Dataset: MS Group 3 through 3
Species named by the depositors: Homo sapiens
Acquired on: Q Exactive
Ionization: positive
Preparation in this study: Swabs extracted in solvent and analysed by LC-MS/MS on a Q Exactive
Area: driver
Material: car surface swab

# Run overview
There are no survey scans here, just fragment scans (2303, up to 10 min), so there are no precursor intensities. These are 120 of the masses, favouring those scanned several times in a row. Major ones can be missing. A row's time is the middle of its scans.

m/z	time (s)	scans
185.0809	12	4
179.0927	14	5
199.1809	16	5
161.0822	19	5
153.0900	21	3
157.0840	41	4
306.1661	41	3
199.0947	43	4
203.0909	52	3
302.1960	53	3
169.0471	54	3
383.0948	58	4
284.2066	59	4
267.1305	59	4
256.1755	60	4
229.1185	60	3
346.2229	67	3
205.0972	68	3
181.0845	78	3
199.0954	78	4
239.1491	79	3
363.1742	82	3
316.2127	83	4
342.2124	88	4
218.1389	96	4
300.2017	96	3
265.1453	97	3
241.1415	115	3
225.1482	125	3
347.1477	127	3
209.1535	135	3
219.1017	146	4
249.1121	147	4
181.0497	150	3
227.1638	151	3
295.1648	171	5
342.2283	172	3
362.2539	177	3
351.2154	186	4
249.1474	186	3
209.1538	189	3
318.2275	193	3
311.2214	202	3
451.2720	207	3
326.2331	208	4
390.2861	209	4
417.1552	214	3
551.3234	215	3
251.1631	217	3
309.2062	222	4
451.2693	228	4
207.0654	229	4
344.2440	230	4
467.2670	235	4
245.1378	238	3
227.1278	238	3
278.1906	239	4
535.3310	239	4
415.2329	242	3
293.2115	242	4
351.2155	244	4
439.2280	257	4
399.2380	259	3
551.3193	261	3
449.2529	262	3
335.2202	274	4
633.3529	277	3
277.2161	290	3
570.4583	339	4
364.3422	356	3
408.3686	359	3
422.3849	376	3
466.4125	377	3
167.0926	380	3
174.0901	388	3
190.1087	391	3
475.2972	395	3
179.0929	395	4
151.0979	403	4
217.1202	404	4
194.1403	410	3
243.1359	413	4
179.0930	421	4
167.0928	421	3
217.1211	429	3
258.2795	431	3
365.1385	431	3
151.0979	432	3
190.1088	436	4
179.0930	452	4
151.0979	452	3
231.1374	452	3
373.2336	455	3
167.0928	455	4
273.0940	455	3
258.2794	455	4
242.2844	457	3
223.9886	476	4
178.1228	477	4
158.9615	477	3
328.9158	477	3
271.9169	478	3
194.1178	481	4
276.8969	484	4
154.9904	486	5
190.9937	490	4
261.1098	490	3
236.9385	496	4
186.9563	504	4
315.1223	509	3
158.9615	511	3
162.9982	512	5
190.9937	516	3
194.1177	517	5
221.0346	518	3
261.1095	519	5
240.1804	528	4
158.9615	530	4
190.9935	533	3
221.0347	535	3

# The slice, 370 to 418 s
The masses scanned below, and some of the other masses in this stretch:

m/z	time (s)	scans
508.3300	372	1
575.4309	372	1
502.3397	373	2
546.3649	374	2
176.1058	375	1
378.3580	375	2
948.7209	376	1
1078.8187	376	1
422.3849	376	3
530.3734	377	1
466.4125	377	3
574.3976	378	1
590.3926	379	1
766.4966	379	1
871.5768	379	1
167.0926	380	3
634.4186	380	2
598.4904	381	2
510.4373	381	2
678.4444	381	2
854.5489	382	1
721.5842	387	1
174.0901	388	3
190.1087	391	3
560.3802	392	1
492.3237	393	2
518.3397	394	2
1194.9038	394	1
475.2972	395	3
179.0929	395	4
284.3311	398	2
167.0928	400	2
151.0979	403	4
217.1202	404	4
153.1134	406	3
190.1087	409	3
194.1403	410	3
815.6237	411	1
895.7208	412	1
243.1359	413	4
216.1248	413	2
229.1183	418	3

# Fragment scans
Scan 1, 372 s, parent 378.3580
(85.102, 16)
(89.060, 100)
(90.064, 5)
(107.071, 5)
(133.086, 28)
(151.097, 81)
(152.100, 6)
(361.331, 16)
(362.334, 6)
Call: [M+NH4]+ of C21H44O4; a weak lead is 2-[2-(2-pentadecoxyethoxy)ethoxy]ethanol, CCCCCCCCCCCCCCCOCCOCCOCCO or something close to it.
Peak formulas, by exact mass: 361.331 = C21H45O4+; 151.097 = C6H15O4+; 107.071 = C4H11O3+; 85.102 = C6H13+

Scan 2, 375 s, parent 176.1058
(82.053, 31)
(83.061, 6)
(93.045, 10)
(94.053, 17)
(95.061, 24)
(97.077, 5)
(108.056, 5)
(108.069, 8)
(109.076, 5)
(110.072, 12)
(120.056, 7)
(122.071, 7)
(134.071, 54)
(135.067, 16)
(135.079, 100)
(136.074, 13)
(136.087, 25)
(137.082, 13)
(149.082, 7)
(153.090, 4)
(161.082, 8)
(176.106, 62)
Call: By mass alone: 136.087 C7H10N3+, 135.067 C6H7N4+, 134.071 C7H8N3+, 122.071 C6H8N3+, 120.056 C6H6N3+, 110.072 C5H8N3+, 109.076 C6H9N2+, 97.077 C5H9N2+.

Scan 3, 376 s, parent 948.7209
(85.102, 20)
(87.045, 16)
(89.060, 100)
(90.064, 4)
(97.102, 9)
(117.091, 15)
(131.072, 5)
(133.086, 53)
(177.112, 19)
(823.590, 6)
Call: Likely formula C48H98O16 ([M+NH4]+, ion C48H102NO16+).
Structure candidates for C48H98O16 [M+NH4]+, most likely first: 0.48 CCCCCCCCCCCCCCCCCCOCCOCCOCCOCCOCCOCCOCCOCCOCCOCCOCCOCCOCCOCCOCCO; 0.52 not listed
Peak formulas, by exact mass: 177.112 = C8H17O4+; 133.086 = C6H13O3+; 117.091 = C6H13O2+; 97.102 = C7H13+; 89.060 = C4H9O2+; 87.045 = C4H7O2+; 85.102 = C6H13+

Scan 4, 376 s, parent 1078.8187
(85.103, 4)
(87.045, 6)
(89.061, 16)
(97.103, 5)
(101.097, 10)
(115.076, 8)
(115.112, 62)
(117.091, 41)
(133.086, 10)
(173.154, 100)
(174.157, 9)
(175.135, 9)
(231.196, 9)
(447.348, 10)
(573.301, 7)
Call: By mass alone: 117.091 C6H13O2+, 115.112 C7H15O+, 115.076 C6H11O2+, 101.097 C6H13O+.

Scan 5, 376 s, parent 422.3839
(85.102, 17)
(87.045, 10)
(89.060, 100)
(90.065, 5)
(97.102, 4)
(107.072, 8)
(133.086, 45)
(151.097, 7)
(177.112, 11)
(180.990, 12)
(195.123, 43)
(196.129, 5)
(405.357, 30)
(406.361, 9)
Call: [M+NH4]+ of C23H48O5; a weak lead is 2-[2-[2-(2-pentadecoxyethoxy)ethoxy]ethoxy]ethanol, CCCCCCCCCCCCCCCOCCOCCOCCOCCO or something close to it. Likely class: Organooxygen compounds.
Peak formulas, by exact mass: 405.357 = C23H49O5+; 195.123 = C8H19O5+; 151.097 = C6H15O4+; 97.102 = C7H13+; 87.045 = C4H7O2+; 85.102 = C6H13+

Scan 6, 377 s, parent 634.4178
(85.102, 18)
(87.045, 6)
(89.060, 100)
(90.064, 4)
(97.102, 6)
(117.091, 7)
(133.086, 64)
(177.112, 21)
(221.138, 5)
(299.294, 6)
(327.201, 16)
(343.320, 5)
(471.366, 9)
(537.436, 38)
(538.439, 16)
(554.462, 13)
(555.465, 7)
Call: Likely formula C29H60O11S ([M+NH4]+, ion C29H64NO11S+).
Structure candidates for C29H60O11S [M+NH4]+, most likely first: 0.15 CCCCCCCCCCCCCCCOCCOCCOCCOCCOCCOCCOCCOS(=O)(=O)O (in silico); 0.85 not listed
Peak formulas, by exact mass: 537.436 = C29H61O8+; 343.320 = C21H43O3+; 299.294 = C19H39O2+; 221.138 = C10H21O5+; 177.112 = C8H17O4+; 133.086 = C6H13O3+; 117.091 = C6H13O2+; 97.102 = C7H13+; 89.060 = C4H9O2+; 87.045 = C4H7O2+; 85.102 = C6H13+

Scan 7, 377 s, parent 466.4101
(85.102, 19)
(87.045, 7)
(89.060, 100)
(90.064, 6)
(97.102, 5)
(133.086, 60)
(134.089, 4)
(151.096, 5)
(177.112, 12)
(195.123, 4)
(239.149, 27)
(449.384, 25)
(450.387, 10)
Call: [M+NH4]+ of C25H52O6; a weak lead is CCCCCCCCCCCCCCCOCCOCCOCCOCCOCCO or something close to it.
Peak formulas, by exact mass: 449.384 = C25H53O6+; 239.149 = C10H23O6+; 195.123 = C8H19O5+; 151.096 = C6H15O4+; 97.102 = C7H13+; 87.045 = C4H7O2+; 85.102 = C6H13+

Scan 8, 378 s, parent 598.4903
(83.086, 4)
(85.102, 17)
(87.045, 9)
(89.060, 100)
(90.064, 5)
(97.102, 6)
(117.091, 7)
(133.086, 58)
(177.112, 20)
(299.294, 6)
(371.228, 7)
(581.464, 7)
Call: Composition C31H68NO9+; not identified further.
Peak formulas, by exact mass: 581.464 = C31H65O9+; 371.228 = C16H35O9+; 299.294 = C19H39O2+; 117.091 = C6H13O2+; 97.102 = C7H13+; 87.045 = C4H7O2+; 85.102 = C6H13+; 83.086 = C6H11+

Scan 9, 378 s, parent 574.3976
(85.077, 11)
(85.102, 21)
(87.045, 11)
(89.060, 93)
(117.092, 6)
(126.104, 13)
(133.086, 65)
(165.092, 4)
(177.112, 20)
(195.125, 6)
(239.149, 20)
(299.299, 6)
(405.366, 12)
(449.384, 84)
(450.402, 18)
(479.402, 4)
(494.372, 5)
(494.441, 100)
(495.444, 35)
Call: Losses from the precursor: SO3 to 494.441. By mass alone: 89.060 C4H9O2+, 85.102 C6H13+.

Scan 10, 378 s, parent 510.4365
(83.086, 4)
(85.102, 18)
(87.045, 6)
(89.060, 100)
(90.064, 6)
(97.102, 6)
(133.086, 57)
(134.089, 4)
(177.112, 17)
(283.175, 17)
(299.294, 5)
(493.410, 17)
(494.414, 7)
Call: [M+NH4]+ of C27H56O7; a weak lead is CCCCCCCCCCCCCCCOCCOCCOCCOCCOCCOCCO or something close to it.
Peak formulas, by exact mass: 493.410 = C27H57O7+; 283.175 = C12H27O7+; 97.102 = C7H13+; 87.045 = C4H7O2+; 85.102 = C6H13+; 83.086 = C6H11+

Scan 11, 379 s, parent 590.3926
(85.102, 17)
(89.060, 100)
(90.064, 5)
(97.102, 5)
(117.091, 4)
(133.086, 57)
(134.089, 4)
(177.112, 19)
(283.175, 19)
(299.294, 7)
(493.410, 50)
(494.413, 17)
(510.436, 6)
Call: Ion formula probably C27H60NO10S+.
Structure candidates for C27H56O10S [M+NH4]+, most likely first: 0.49 CCCCCCCCCCCCCCCOCCOCCOCCOCCOCCOCCOS(=O)(=O)O; 0.51 not listed
Peak formulas, by exact mass: 493.410 = C27H57O7+; 299.294 = C19H39O2+; 283.175 = C12H27O7+; 177.112 = C8H17O4+; 133.086 = C6H13O3+; 117.091 = C6H13O2+; 97.102 = C7H13+; 89.060 = C4H9O2+; 85.102 = C6H13+

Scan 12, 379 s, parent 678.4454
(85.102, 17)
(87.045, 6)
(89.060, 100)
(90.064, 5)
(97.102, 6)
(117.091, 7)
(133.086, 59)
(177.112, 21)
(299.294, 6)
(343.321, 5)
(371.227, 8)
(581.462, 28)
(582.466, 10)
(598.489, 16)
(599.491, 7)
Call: Likely formula C31H64O12S ([M+NH4]+, ion C31H68NO12S+).
Structure candidates for C31H64O12S [M+NH4]+, most likely first: 0.17 CCCCCCCCCCCCCCCOCCOCCOCCOCCOCCOCCOCCOCCOS(=O)(=O)O (in silico); 0.83 not listed
Peak formulas, by exact mass: 581.462 = C31H65O9+; 343.321 = C21H43O3+; 299.294 = C19H39O2+; 177.112 = C8H17O4+; 133.086 = C6H13O3+; 117.091 = C6H13O2+; 97.102 = C7H13+; 89.060 = C4H9O2+; 87.045 = C4H7O2+; 85.102 = C6H13+

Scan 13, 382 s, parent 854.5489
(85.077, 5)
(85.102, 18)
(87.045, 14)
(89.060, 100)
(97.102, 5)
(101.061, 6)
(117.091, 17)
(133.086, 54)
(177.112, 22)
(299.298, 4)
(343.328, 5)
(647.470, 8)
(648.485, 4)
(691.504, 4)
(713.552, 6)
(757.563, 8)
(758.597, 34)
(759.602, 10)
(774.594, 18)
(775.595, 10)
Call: Losses from the precursor: SO3 to 774.594. By mass alone: 117.091 C6H13O2+, 89.060 C4H9O2+, 87.045 C4H7O2+, 85.102 C6H13+.

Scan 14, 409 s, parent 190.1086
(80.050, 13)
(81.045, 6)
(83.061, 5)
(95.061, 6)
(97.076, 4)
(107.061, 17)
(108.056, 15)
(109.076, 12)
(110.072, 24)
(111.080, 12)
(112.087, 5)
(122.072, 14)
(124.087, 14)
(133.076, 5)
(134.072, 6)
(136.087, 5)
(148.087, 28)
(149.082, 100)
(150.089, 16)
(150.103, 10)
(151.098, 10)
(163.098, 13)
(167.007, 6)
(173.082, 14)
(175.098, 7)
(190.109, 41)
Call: Composition C9H12N5+; not identified further.
Peak formulas, by exact mass: 190.109 = precursor; 173.082 = C9H9N4+; 163.098 = C8H11N4+; 151.098 = C7H11N4+; 150.103 = C8H12N3+; 149.082 = C7H9N4+; 148.087 = C8H10N3+; 136.087 = C7H10N3+; 134.072 = C7H8N3+; 133.076 = C8H9N2+; 124.087 = C6H10N3+; 122.072 = C6H8N3+; 112.087 = C5H10N3+; 110.072 = C5H8N3+; 109.076 = C6H9N2+; 108.056 = C5H6N3+; 107.061 = C6H7N2+; 97.076 = C5H9N2+; 95.061 = C5H7N2+; 83.061 = C4H7N2+; 81.045 = C4H5N2+; 80.050 = C5H6N+

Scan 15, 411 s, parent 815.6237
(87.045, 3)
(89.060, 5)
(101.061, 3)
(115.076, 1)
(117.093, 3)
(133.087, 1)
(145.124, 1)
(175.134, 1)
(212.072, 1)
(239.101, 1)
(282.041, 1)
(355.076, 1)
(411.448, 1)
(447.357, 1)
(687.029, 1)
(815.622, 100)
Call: By mass alone: 133.087 C6H13O3+, 115.076 C6H11O2+, 89.060 C4H9O2+.

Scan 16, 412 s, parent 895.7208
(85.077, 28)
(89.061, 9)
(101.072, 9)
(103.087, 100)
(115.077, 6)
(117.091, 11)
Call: By mass alone: 117.091 C6H13O2+, 103.087 C4H11N2O+, 85.077 C4H9N2+.

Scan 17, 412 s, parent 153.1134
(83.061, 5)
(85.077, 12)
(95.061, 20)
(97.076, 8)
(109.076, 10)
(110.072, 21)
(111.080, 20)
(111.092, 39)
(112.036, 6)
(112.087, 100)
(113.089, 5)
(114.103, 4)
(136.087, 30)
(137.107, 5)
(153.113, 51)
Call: Composition C7H13N4+; not identified further.
Peak formulas, by exact mass: 153.113 = precursor; 136.087 = C7H10N3+; 114.103 = C5H12N3+; 112.087 = C5H10N3+; 111.092 = C6H11N2+; 110.072 = C5H8N3+; 109.076 = C6H9N2+; 97.076 = C5H9N2+; 95.061 = C5H7N2+; 85.077 = C4H9N2+; 83.061 = C4H7N2+

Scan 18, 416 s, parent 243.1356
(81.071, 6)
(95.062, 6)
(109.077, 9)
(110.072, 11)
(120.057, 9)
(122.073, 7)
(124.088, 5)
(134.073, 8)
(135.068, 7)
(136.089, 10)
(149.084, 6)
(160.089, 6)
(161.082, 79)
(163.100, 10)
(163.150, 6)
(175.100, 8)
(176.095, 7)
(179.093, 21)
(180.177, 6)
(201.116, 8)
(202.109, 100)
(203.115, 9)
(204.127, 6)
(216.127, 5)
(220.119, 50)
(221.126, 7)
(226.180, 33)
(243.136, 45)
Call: Composition C12H15N6+; not identified further. Another ion of the same compound would help confirm this.
Peak formulas, by exact mass: 243.136 = precursor; 202.109 = C10H12N5+; 161.082 = C8H9N4+; 124.088 = C6H10N3+; 110.072 = C5H8N3+; 81.071 = C6H9+

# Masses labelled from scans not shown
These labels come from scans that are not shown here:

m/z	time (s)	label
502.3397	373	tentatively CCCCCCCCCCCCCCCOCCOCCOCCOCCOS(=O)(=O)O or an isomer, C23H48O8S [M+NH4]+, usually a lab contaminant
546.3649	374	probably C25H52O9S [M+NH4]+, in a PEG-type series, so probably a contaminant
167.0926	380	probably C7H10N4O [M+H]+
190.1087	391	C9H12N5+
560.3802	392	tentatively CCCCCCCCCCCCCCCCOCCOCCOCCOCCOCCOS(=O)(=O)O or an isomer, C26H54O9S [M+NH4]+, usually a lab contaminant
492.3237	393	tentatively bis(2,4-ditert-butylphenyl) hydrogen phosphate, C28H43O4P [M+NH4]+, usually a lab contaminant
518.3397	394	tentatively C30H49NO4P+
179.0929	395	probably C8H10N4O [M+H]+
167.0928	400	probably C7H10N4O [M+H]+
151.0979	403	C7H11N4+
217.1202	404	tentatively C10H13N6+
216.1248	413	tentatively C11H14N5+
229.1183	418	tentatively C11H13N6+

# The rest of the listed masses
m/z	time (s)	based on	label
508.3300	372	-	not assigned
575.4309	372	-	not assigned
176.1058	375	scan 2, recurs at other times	not assigned (perhaps background, or a peak's tail)
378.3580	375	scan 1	tentatively 2-[2-(2-pentadecoxyethoxy)ethoxy]ethanol or an isomer, C21H44O4 [M+NH4]+, usually a lab contaminant
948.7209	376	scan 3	probably C48H98O16 [M+NH4]+
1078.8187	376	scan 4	not assigned
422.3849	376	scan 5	tentatively 2-[2-[2-(2-pentadecoxyethoxy)ethoxy]ethoxy]ethanol or an isomer, C23H48O5 [M+NH4]+, usually a lab contaminant
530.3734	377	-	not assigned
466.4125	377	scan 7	tentatively CCCCCCCCCCCCCCCOCCOCCOCCOCCOCCO or an isomer, C25H52O6 [M+NH4]+, usually a lab contaminant
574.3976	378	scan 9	not assigned
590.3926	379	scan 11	tentatively C27H60NO10S+, in a PEG-type series, so probably a contaminant
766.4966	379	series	likely an ethoxylated polymer, in a series with steps of C2H4O
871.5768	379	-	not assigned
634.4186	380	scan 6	probably C29H60O11S [M+NH4]+, in a PEG-type series, so probably a contaminant
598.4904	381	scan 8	C31H68NO9+, in a PEG-type series, so probably a contaminant
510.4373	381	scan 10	tentatively CCCCCCCCCCCCCCCOCCOCCOCCOCCOCCOCCO or an isomer, C27H56O7 [M+NH4]+, usually a lab contaminant
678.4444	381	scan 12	probably C31H64O12S [M+NH4]+, in a PEG-type series, so probably a contaminant
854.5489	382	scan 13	not assigned
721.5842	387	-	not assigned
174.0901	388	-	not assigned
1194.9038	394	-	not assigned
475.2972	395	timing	probably [M+H]+ of the molecule that gives 492.3237 (C28H43O4P), usually a lab contaminant
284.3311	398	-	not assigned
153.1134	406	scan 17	C7H13N4+
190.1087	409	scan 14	C9H12N5+
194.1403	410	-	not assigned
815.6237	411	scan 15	not assigned
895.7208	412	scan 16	not assigned
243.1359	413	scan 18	probably C12H15N6+

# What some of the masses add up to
- At 393 s, 2 masses probably come from one molecule, tentatively bis(2,4-ditert-butylphenyl) hydrogen phosphate (C28H43O4P), usually a lab contaminant: 492.3237 [M+NH4]+ and 475.2972 [M+H]+.